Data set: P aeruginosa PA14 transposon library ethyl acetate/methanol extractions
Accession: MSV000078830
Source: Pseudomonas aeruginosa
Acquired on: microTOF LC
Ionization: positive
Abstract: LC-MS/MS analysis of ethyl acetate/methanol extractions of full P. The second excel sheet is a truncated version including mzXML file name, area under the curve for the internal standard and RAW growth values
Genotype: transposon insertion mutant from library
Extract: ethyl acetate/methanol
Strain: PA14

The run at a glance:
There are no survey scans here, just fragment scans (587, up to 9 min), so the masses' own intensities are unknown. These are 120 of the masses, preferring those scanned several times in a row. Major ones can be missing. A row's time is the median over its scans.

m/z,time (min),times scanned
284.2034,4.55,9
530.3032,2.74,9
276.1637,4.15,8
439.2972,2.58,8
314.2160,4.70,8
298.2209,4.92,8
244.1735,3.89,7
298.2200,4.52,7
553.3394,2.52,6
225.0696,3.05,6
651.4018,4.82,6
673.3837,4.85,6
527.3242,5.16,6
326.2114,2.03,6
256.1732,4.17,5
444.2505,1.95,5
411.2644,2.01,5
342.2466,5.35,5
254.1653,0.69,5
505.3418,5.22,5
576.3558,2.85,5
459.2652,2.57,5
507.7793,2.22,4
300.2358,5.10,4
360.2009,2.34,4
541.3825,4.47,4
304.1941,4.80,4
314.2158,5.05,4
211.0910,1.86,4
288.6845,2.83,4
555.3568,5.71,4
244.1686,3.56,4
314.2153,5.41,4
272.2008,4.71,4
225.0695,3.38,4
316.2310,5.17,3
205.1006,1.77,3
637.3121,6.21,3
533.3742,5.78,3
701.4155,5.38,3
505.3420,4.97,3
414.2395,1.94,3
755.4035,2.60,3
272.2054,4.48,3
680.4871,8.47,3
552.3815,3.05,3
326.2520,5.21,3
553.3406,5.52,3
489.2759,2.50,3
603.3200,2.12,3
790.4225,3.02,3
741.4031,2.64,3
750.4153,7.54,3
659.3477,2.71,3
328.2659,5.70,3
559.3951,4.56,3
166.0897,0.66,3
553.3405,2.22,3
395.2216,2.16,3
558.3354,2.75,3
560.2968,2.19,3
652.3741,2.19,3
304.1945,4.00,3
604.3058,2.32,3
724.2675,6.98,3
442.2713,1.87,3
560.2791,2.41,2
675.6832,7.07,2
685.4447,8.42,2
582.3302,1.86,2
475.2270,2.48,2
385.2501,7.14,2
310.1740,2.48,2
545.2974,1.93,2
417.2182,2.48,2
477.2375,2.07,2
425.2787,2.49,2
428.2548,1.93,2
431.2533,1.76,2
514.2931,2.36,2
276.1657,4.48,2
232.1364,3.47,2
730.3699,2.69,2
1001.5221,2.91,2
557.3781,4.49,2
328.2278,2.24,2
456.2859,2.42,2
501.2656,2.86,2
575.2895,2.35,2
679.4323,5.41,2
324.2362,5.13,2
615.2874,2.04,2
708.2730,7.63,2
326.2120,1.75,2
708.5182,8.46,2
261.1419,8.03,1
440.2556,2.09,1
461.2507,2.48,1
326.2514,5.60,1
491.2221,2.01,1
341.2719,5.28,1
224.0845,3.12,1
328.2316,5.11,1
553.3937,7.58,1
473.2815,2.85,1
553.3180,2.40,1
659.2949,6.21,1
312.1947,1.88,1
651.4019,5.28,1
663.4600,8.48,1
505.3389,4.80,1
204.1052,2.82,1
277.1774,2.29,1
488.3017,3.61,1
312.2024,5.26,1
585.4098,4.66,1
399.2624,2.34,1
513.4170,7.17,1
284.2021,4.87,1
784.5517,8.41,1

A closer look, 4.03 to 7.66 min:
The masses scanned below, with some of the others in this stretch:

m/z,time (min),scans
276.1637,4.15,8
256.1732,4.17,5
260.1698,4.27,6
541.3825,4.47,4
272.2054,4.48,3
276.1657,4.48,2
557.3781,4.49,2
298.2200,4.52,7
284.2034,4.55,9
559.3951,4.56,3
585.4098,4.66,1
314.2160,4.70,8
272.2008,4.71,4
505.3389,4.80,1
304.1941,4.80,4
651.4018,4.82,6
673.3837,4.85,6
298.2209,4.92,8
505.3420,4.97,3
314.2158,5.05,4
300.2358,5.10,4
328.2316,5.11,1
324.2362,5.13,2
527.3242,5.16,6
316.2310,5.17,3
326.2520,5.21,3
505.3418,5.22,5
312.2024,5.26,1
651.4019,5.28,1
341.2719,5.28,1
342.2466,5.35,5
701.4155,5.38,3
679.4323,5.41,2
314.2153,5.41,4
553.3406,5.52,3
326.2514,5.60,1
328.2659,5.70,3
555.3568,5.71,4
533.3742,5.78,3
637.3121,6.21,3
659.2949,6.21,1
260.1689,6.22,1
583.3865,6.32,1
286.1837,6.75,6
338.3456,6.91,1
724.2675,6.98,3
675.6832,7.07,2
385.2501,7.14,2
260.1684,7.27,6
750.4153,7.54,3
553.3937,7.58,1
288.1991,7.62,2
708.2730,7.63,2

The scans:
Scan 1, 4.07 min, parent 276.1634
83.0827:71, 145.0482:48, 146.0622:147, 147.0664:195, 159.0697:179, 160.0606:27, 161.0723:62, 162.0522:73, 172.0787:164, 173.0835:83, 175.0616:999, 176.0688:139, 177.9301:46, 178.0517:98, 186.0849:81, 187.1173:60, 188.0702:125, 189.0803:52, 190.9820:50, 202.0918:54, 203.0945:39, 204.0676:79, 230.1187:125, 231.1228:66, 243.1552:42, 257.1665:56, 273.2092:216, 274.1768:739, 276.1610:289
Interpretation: Tentative composition C16H22NO3+. This scan alone may not settle the call.
Chance of each structure:
  2-heptyl-1,3-dihydroxyquinolin-4-one, CCCCCCCc1c(O)c(=O)c2ccccc2n1O as [M+H]+, p=0.10
  1-hydroxy-2-(7-hydroxyheptyl)quinolin-1-ium-4-ol, OCCCCCCCc1cc(O)c2ccccc2[n+]1O as [M+H]+, p=0.08
  3-hydroxy-2-(7-hydroxyheptyl)-1H-quinolin-4-one, OCCCCCCCc1nc2ccccc2c(O)c1O as [M+H]+ (in silico), p=0.08
  something else, p=0.74
Peak formulas, by exact mass:
  276.1610 C16H22NO3+ precursor
  230.1187 C14H16NO2+ (C2H6O lost)
  204.0676 C11H10NO3+ (C5H12 lost)
  188.0702 C11H10NO2+ (C5H12O lost)
  178.0517 C9H8NO3+ (C7H14 lost)
  176.0688 C10H10NO2+ (C6H12O lost)

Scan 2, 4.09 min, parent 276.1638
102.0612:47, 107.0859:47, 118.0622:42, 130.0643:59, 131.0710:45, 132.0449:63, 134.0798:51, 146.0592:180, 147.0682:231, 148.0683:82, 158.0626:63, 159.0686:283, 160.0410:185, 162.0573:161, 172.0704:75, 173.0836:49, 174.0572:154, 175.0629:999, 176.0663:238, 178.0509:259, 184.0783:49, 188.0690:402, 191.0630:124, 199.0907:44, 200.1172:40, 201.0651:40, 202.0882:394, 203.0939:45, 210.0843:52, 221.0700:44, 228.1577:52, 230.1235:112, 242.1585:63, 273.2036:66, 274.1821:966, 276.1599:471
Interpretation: Probably not a sample metabolite as such: calcium adduct ion, CaC15H26NO+. This scan alone may not settle the call.

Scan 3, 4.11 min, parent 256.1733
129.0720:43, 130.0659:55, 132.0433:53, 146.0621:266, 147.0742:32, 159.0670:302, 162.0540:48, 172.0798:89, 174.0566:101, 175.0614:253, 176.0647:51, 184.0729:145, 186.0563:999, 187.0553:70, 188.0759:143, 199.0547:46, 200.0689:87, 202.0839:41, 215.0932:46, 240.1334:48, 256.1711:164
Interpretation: Probably not a sample metabolite as such: calcium adduct ion, CaC13H28O2+.

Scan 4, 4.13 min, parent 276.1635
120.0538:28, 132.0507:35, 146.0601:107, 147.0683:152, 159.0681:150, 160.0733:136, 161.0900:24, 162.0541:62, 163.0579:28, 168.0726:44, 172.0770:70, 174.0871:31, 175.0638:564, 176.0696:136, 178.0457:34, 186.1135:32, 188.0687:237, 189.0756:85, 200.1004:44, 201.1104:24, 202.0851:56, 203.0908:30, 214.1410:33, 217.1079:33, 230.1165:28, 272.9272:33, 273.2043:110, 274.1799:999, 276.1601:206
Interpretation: Probably not a sample metabolite as such: calcium adduct ion, CaC15H26NO+. This scan alone may not settle the call.

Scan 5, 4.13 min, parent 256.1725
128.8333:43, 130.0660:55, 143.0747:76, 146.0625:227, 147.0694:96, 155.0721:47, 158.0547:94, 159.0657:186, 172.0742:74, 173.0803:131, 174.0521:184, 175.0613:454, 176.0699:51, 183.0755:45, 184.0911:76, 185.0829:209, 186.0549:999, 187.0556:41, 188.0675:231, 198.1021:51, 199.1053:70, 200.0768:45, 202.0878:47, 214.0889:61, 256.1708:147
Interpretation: Tentative composition C17H22NO+. Much of the strong signal is not assigned to this ion.

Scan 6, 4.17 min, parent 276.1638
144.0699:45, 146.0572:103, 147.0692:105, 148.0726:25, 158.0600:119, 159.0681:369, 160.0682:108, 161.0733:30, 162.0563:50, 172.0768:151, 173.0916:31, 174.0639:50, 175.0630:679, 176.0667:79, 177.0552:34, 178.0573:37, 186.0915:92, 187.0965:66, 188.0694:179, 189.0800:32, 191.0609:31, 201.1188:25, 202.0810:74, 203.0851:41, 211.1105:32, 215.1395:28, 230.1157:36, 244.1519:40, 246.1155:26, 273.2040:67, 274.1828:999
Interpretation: Probably not a sample metabolite as such: calcium adduct ion, CaC15H26NO+. This scan alone may not settle the call.

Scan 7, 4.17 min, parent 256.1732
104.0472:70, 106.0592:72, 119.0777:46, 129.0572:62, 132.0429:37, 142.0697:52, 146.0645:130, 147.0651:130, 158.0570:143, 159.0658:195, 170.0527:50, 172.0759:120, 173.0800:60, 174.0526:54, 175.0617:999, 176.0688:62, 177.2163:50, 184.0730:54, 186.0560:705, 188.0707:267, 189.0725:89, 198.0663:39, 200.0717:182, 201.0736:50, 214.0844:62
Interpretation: Tentative composition C17H22NO+. Possibly formed in the source. Much of the strong signal is not assigned to this ion.

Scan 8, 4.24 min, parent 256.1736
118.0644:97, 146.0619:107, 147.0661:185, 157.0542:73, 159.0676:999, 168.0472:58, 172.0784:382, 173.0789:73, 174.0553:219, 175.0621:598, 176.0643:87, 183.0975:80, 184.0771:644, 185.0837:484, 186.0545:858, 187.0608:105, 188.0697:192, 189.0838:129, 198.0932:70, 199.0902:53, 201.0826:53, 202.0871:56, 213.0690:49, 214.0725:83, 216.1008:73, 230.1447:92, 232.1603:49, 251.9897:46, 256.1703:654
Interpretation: Probably not a sample metabolite as such: calcium adduct ion, CaC13H28O2+.

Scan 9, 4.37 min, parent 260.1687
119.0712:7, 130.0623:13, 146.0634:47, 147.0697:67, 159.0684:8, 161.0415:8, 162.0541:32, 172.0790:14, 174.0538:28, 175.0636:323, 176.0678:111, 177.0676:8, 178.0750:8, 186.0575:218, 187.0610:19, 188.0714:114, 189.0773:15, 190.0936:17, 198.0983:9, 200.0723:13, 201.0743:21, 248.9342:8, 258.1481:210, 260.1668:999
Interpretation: Ion C16H22NO2+, likely [M+H]+ of C16H21NO2; structure open.

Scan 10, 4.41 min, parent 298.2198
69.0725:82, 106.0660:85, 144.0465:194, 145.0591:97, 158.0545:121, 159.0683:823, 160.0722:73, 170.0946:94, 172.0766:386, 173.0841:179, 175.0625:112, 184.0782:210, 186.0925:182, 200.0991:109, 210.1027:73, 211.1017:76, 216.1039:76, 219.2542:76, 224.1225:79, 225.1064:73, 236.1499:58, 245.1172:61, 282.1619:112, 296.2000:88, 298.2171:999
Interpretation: Ion C20H28NO+, likely [M+H]+ of C20H27NO; structure open. This scan alone may not settle the call.
Peak formulas, by exact mass:
  298.2171 C20H28NO+ precursor
  186.0925 C12H12NO+ (C8H16 lost)
  172.0766 C11H10NO+ (C9H18 lost)
  170.0946 C12H12N+ (C8H16O lost)
  106.0660 C7H8N+ (C13H20O lost)

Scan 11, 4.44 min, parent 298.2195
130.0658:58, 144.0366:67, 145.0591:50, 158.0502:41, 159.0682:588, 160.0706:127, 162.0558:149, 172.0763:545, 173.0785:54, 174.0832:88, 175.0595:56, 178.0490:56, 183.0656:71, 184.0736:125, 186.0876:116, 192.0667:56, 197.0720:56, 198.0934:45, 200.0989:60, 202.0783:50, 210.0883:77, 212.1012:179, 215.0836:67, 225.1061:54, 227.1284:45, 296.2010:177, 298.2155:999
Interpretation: Tentative composition C20H28NO+. This scan alone may not settle the call.
Peak formulas, by exact mass:
  298.2155 C20H28NO+ precursor
  198.0934 C13H12NO+ (C7H16 lost)
  172.0763 C11H10NO+ (C9H18 lost)
  130.0658 C9H8N+ (C11H20O lost)

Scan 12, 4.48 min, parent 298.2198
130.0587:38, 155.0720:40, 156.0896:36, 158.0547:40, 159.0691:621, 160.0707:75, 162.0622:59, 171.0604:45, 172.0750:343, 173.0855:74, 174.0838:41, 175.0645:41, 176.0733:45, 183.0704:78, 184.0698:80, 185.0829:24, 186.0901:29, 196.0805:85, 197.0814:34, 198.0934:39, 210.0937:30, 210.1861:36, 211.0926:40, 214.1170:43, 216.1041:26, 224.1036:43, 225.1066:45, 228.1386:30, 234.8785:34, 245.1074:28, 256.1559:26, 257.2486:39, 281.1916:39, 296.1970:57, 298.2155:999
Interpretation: Ion C20H28NO+, likely [M+H]+ of C20H27NO; structure open. This scan alone may not settle the call.
Peak formulas, by exact mass:
  298.2155 C20H28NO+ precursor
  281.1916 C20H25O+ (NH3 lost)
  228.1386 C15H18NO+ (C5H10 lost)
  210.1861 C13H24NO+ (C7H4 lost)
  198.0934 C13H12NO+ (C7H16 lost)
  186.0901 C12H12NO+ (C8H16 lost)
  172.0750 C11H10NO+ (C9H18 lost)

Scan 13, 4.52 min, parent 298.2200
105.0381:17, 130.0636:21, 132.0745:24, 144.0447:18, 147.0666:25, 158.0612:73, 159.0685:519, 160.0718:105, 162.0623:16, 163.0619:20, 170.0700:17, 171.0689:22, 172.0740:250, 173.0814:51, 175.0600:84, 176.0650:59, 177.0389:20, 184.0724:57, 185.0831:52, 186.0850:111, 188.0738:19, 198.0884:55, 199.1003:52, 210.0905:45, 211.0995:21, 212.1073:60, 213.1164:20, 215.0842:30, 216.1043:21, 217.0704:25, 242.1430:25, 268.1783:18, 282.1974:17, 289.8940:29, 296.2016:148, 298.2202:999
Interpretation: [M+H]+ of C20H27NO; a weak lead is CCCCCCCCC=CCc1cc(=O)c2ccccc2[nH]1 or something close to it. Class: Quinolines and derivatives.
Chance of each structure for C20H27NO [M+H]+:
  CCCCCCCCC=CCc1cc(=O)c2ccccc2[nH]1, p=0.50
  2-[(E)-dec-1-enyl]-1-methylquinolin-4-one, CCCCCCCCC=Cc1cc(=O)c2ccccc2n1C, p=0.06
  2-octyl-1-prop-1-enylquinolin-4-one, CC=Cn1c(CCCCCCCC)cc(=O)c2ccccc21, p=0.04
  something else, p=0.40
Peak formulas, by exact mass:
  212.1073 C14H14NO+ (C6H14 lost)
  172.0740 C11H10NO+ (C9H18 lost)
  158.0612 C10H8NO+ (C10H20 lost)
  130.0636 C9H8N+ (C11H20O lost)

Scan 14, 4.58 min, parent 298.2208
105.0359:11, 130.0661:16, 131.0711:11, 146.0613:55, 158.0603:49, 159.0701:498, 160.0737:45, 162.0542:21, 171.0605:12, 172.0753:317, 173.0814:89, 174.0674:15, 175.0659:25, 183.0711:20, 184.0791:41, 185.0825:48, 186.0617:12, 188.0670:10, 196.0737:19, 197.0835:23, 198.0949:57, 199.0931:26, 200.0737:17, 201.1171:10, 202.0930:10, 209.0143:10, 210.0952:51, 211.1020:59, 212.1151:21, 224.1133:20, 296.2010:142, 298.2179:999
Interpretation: The ion is C20H28NO+.

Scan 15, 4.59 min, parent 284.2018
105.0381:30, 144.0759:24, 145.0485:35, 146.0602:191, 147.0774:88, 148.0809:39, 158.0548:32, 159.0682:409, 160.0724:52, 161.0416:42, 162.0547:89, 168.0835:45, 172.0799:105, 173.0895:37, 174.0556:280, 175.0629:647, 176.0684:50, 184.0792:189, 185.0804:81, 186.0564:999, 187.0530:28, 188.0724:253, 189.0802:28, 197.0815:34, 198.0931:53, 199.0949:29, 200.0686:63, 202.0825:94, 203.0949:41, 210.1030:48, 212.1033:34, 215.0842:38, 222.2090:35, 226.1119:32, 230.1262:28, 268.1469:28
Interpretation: Tentative composition C19H26NO+. This scan alone may not settle the call. Much of the strong signal is not assigned to this ion.

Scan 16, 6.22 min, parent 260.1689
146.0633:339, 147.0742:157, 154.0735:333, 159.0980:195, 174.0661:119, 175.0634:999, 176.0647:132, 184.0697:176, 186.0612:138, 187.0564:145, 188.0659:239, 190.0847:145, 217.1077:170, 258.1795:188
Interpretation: Probably not a sample metabolite as such: calcium adduct ion, CaC15H26N+. This scan alone may not settle the call.

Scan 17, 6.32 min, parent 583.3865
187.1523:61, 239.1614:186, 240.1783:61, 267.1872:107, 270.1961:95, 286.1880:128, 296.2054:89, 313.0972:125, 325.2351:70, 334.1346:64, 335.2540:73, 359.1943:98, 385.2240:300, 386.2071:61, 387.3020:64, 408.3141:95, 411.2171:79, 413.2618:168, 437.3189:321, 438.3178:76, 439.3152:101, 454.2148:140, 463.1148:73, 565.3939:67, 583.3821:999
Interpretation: Ion C30H56NaO9+, likely [M+Na]+ of C30H56O9; structure open. This scan alone may not settle the call.
Chance of each structure for C30H56O9 [M+Na]+:
  CCCCCCCCCC(CC(=O)O)OC(=O)CC(CCCCCCCCC)OC1OC(C)C(O)C(O)C1O, p=0.45
  something else, p=0.55
Peak formulas, by exact mass:
  583.3821 C30H56NaO9+ precursor
  437.3189 C24H46NaO5+ (C6H10O4 lost)

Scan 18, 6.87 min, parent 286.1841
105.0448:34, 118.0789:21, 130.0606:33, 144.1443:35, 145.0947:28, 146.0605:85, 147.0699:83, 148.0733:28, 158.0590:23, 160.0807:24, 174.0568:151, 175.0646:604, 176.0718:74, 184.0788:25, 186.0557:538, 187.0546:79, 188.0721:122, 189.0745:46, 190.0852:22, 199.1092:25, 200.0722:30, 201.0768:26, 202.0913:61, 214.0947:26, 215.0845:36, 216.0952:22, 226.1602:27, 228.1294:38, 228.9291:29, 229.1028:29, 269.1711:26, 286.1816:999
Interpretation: Probably not a sample metabolite as such: calcium adduct ion, CaC15H29NNa+.

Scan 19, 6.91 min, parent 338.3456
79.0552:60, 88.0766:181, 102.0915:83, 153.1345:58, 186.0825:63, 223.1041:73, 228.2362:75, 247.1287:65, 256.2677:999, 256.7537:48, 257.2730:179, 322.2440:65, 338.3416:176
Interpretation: Tentative composition C22H44NO+. This scan alone may not settle the call. Much of the strong signal is not assigned to this ion.

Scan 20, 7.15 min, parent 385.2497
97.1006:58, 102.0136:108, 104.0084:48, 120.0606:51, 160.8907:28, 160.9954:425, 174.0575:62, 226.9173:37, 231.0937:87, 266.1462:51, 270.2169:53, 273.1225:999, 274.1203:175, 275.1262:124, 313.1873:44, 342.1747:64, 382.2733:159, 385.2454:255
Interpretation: Ion C19H37N4S2+, likely [M+H]+ of C19H36N4S2; structure open. This scan alone may not settle the call.
Chance of each structure for C19H36N4S2 [M+H]+:
  6-(dioctylamino)-1H-1,3,5-triazine-2,4-dithione, CCCCCCCCN(CCCCCCCC)c1nc(=S)[nH]c(=S)[nH]1, p=0.14
  4,6-bis(octylsulfanyl)-1,3,5-triazin-2-amine, CCCCCCCCSc1nc(N)nc(SCCCCCCCC)n1, p=0.06
  6-[bis(2-ethylhexyl)amino]-1H-1,3,5-triazine-2,4-dithione, CCCCC(CC)CN(CC(CC)CCCC)c1nc(=S)[nH]c(=S)[nH]1, p=0.05
  something else, p=0.75
Peak formulas, by exact mass:
  385.2454 C19H37N4S2+ precursor
  273.1225 C11H21N4S2+ (C8H16 lost)
  120.0606 C3H10N3S+
  97.1006 C7H13+

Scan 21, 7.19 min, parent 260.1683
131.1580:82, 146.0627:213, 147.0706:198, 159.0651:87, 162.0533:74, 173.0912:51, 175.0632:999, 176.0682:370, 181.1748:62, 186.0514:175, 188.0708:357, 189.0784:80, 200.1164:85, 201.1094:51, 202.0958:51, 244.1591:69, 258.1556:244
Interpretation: Probably not a sample metabolite as such: calcium adduct ion, CaC15H26N+. This scan alone may not settle the call.

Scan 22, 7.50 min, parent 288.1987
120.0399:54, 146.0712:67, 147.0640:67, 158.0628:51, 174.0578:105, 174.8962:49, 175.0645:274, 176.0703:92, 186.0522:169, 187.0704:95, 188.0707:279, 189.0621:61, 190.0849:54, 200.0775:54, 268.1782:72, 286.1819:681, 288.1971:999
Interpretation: Probably not a sample metabolite as such: calcium adduct ion, CaC17H30N+.

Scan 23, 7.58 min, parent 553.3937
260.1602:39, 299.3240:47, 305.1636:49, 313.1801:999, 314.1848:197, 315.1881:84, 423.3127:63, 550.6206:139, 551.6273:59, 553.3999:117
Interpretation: Tentative composition C30H58NaO5S+. This scan alone may not settle the call.
Chance of each structure for C30H58O5S [M+Na]+:
  Didodecyl 3,3'-sulphinylbispropionate, CCCCCCCCCCCCOC(=O)CC[S+]([O-])CCC(=O)OCCCCCCCCCCCC, p=0.24
  something else, p=0.76

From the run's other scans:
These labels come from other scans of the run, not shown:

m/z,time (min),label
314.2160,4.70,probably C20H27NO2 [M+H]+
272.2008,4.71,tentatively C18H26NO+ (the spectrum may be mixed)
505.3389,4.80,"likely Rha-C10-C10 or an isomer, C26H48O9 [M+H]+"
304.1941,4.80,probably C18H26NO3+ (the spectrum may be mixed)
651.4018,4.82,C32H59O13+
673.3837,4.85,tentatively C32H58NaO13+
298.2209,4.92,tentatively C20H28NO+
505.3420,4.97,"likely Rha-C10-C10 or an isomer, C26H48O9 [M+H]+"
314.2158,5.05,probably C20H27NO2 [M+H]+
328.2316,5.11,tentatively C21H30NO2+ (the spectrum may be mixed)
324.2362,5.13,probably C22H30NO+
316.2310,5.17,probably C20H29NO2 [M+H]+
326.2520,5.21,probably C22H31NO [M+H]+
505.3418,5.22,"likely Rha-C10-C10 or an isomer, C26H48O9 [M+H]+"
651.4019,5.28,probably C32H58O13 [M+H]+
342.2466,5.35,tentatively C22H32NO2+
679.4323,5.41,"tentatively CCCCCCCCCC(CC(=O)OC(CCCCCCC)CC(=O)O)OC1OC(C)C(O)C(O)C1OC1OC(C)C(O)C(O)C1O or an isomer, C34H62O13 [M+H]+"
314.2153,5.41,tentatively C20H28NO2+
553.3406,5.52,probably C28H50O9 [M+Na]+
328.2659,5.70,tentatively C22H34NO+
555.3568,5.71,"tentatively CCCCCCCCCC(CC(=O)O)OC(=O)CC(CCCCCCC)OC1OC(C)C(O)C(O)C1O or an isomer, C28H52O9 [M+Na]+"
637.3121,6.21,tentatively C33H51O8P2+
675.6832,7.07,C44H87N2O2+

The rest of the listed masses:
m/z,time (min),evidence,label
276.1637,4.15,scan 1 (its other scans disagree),tentatively C16H22NO3+
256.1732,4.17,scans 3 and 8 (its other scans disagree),probably a calcium adduct ion
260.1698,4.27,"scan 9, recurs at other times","probably C16H21NO2 [M+H]+ (perhaps background, or a peak's tail)"
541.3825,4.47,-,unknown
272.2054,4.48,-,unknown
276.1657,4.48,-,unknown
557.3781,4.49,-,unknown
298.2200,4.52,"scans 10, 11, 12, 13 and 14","tentatively CCCCCCCCC=CCc1cc(=O)c2ccccc2[nH]1 or an isomer, C20H27NO [M+H]+"
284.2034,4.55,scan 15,tentatively C19H26NO+ (the spectrum may be mixed)
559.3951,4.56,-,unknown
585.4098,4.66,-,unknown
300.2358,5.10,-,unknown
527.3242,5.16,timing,probably [M+Na]+ of the molecule that gives 505.3418 (likely Rha-C10-C10 or an isomer)
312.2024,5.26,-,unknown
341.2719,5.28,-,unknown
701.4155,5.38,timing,probably [M+Na]+ of the molecule that gives 679.4323 (C34H62O13)
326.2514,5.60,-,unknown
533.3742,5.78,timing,probably [M+H]+ of the molecule that gives 555.3568 (C28H52O9)
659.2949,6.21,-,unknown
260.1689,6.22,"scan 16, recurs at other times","probably a calcium adduct ion (perhaps background, or a peak's tail)"
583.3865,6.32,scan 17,probably C30H56O9 [M+Na]+
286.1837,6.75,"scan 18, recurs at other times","probably a calcium adduct ion (perhaps background, or a peak's tail)"
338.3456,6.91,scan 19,tentatively C22H44NO+ (the spectrum may be mixed)
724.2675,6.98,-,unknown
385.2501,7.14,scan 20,probably C19H36N4S2 [M+H]+
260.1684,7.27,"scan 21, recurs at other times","probably a calcium adduct ion (perhaps background, or a peak's tail)"
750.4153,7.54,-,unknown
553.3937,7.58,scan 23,tentatively C30H58NaO5S+
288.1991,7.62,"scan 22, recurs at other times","probably a calcium adduct ion (perhaps background, or a peak's tail)"
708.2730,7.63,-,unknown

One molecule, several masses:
- At 5.22 min, 2 masses probably come from one molecule, likely Rha-C10-C10 or an isomer (C26H48O9): 505.3418 [M+H]+ and 527.3242 [M+Na]+.
- At 5.41 min, 2 masses probably come from one molecule, tentatively CCCCCCCCCC(CC(=O)OC(CCCCCCC)CC(=O)O)OC1OC(C)C(O)C(O)C1OC1OC(C)C(O)C(O)C1O or an isomer (C34H62O13): 679.4323 [M+H]+ and 701.4155 [M+Na]+.
- At 5.71 min, 2 masses probably come from one molecule, tentatively CCCCCCCCCC(CC(=O)O)OC(=O)CC(CCCCCCC)OC1OC(C)C(O)C(O)C1O or an isomer (C28H52O9): 555.3568 [M+Na]+ and 533.3742 [M+H]+.